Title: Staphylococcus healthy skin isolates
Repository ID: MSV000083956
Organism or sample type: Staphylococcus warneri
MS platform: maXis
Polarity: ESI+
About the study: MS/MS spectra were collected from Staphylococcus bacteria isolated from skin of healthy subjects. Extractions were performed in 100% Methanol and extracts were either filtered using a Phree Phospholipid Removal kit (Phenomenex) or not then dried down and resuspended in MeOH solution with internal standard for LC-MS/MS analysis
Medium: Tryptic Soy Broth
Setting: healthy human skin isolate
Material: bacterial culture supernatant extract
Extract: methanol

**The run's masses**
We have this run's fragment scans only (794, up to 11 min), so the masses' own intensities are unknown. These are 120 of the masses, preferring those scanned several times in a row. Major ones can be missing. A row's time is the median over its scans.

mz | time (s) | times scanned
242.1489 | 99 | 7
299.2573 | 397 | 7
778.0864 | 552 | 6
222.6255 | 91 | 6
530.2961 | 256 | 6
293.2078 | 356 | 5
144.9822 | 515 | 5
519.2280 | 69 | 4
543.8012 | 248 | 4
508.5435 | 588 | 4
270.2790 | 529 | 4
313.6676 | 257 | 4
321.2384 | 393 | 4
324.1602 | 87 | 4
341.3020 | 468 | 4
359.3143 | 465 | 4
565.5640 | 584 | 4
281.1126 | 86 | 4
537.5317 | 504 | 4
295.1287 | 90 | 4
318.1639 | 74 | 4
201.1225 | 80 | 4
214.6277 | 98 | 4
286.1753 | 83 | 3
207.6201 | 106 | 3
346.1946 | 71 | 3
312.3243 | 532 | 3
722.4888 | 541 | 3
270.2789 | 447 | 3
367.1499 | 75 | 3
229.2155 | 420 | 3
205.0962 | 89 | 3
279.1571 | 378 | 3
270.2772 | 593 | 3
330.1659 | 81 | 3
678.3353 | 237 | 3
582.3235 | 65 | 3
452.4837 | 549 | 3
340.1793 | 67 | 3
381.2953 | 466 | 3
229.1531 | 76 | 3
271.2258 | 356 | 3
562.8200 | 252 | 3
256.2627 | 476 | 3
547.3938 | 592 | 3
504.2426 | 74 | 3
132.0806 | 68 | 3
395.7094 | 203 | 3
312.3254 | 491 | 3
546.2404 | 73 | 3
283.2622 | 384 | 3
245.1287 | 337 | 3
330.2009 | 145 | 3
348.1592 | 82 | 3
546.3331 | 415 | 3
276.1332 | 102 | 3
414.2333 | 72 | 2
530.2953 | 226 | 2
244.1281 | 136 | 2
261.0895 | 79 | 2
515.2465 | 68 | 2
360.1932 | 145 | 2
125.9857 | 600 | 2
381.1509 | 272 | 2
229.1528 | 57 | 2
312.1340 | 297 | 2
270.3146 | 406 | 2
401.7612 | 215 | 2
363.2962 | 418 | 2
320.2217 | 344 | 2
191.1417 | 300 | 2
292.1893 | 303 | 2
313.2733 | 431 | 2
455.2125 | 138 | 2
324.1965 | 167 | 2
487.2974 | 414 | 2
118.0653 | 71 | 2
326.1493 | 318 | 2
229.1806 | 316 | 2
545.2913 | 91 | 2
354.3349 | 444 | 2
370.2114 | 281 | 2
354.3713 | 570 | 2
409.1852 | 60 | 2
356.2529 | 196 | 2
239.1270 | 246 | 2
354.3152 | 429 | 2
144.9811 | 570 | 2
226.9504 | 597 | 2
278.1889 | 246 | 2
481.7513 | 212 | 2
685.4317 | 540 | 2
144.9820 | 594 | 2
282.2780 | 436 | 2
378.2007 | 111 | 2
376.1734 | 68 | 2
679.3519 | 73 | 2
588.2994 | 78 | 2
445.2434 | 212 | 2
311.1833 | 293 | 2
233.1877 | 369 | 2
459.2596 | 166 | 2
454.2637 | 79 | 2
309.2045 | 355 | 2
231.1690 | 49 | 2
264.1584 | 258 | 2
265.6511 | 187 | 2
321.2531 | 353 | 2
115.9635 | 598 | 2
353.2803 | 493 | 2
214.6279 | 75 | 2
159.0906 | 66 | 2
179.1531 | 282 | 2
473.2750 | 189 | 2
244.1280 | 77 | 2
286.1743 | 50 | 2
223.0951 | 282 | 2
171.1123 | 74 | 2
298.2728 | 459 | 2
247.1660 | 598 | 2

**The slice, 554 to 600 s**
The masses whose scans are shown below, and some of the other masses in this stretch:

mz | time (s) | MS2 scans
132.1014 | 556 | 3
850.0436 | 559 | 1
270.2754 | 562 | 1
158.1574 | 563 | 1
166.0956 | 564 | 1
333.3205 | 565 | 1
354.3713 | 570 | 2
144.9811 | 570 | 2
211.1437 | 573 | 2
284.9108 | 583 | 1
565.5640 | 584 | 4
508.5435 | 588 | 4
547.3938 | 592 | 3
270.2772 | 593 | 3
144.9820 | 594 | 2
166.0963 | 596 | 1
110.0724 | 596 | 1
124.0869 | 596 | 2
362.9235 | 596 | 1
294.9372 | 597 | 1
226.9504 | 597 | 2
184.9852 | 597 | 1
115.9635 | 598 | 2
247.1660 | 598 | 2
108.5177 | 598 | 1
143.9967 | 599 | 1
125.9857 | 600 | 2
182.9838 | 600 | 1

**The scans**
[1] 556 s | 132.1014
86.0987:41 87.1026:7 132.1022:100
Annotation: Composition C6H14NO2+; not identified further. A better scan would help confirm this.

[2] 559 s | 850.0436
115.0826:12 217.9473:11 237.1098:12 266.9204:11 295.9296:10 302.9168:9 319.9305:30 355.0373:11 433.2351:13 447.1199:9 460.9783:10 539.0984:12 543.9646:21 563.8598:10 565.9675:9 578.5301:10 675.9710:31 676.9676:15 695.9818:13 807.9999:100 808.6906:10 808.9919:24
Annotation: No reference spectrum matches. Formula: undetermined. Mass differences fit C3H6 to 807.9999.

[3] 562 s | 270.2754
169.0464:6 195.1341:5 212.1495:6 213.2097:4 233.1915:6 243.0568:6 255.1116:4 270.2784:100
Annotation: Best ion formula, uncertain: C17H36NO+. A better scan would help confirm this.

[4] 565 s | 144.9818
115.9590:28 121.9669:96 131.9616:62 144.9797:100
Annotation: Best ion formula, uncertain: C2H7ClO3P+. Much of the strong signal is not assigned to this ion.

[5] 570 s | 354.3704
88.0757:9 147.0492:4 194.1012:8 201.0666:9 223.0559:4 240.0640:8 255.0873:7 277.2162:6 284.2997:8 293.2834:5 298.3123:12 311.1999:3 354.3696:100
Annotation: Best ion formula, uncertain: C23H48NO+. A better scan would help confirm this.

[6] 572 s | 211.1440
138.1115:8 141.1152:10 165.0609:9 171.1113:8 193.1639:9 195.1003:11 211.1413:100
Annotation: Best ion formula, uncertain: C11H19N2O2+. A better scan would help confirm this.

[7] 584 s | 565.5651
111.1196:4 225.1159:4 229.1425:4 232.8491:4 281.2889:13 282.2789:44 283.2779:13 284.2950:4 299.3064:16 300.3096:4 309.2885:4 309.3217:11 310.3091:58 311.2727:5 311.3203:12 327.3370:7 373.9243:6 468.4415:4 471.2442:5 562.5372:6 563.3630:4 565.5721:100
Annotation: [M+H]+ of C36H72N2O2; a weak lead is N-[2-(hexadecanoylamino)ethyl]octadecanamide, CCCCCCCCCCCCCCCCCC(=O)NCCNC(=O)CCCCCCCCCCCCCCC or something close to it. Estimated probability 0.69.
Peak assignments:
282.2789 = C18H36NO+
284.2950 = C18H38NO+
299.3064 = C18H39N2O+
309.2885 = C19H37N2O+
310.3091 = C20H40NO+
327.3370 = C20H43N2O+
565.5721 = precursor

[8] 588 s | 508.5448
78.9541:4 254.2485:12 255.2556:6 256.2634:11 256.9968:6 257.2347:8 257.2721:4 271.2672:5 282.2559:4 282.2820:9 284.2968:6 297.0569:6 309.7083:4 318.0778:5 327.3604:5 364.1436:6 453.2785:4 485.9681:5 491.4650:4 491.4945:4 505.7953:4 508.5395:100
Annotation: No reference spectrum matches. Ranked ion formulas (unconfirmed): C34H70NO+ 0.40.

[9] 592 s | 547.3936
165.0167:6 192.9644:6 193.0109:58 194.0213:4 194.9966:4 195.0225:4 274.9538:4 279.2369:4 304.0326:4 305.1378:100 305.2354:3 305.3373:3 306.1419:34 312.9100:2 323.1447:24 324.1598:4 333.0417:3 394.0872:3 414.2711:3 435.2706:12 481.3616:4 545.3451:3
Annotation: Likely formula C33H54O6 ([M+H]+, ion C33H55O6+). Estimated probability 0.95. Likely class: Benzene and substituted derivatives.
Peak assignments:
165.0167 = C8H5O4+
193.0109 = C9H5O5+
305.1378 = C17H21O5+
323.1447 = C17H23O6+
435.2706 = C25H39O6+

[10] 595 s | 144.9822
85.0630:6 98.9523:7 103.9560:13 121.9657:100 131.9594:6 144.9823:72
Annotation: Best ion formula, uncertain: C5H2N2NaS+. A better scan would help confirm this. Much of the strong signal is not assigned to this ion.

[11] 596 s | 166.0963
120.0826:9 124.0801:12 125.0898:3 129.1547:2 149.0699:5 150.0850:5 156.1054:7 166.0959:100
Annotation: Best ion formula, uncertain: C8H12N3O+. A better scan would help confirm this.

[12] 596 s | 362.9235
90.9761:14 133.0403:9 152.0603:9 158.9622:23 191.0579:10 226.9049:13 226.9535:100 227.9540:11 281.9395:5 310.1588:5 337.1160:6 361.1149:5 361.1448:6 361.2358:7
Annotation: Reads as salt cluster ion. Estimated probability 0.80.

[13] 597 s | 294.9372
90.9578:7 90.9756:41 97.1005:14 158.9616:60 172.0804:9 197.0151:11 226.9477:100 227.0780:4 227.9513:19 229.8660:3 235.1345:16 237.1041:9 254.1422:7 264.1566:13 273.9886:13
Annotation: Reads as salt cluster ion. Estimated probability 0.80.

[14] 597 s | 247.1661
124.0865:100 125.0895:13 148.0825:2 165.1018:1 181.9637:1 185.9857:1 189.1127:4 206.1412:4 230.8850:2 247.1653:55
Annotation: Composition C12H19N6+; not identified further. A better scan would help confirm this. Estimated probability 0.96.
Peak assignments:
124.0865 = C6H10N3+
189.1127 = C10H13N4+ (loss of C2H6N2)
247.1653 = precursor

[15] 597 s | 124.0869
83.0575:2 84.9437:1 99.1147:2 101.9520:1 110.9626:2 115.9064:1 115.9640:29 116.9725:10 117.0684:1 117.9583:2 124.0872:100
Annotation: Best ion formula, uncertain: C6H10N3+.

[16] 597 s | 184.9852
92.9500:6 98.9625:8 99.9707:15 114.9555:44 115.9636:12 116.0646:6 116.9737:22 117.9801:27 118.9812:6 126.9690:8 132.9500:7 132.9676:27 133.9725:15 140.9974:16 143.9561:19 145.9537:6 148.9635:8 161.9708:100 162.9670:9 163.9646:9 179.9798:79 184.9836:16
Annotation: Reads as inorganic or metal-containing ion. Estimated probability 0.80.

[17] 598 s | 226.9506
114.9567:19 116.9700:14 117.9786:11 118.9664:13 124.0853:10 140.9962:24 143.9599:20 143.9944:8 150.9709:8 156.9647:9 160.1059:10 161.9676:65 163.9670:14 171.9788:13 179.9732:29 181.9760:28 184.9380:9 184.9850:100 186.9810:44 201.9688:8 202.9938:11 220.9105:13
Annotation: Reads as salt cluster ion. A better scan would help confirm this. Estimated probability 0.73.

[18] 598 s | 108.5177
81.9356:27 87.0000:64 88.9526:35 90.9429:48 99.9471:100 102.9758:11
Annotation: Reads as inorganic or metal-containing ion. Estimated probability 0.80.

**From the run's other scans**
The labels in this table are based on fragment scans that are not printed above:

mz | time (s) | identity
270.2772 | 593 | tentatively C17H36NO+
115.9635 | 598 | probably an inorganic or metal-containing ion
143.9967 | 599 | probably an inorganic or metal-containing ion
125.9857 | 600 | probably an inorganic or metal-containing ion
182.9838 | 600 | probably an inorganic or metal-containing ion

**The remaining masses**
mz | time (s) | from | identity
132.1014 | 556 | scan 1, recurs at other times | probably C6H14NO2+ (perhaps background, or a peak's tail)
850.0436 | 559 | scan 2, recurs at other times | unknown (perhaps background, or a peak's tail)
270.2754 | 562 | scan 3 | tentatively C17H36NO+
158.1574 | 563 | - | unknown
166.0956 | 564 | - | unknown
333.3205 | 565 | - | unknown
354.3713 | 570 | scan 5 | tentatively C23H48NO+
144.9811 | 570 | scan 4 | tentatively C2H7ClO3P+ (the spectrum may be mixed)
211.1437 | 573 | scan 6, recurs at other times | tentatively C11H19N2O2+ (perhaps background, or a peak's tail)
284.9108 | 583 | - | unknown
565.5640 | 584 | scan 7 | tentatively N-[2-(hexadecanoylamino)ethyl]octadecanamide or an isomer, C36H72N2O2 [M+H]+, usually a lab contaminant
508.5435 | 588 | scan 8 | unknown
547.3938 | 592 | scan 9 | probably C33H54O6 [M+H]+
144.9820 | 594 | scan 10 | tentatively C5H2N2NaS+ (the spectrum may be mixed)
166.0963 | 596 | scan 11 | tentatively C8H12N3O+
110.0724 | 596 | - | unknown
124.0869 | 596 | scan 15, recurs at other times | tentatively C6H10N3+ (perhaps background, or a peak's tail)
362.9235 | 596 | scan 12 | probably a salt cluster ion
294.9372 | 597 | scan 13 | probably a salt cluster ion
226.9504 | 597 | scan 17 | probably a salt cluster ion
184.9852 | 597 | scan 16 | probably an inorganic or metal-containing ion
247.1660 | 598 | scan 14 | probably C12H19N6+
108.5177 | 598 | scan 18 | probably an inorganic or metal-containing ion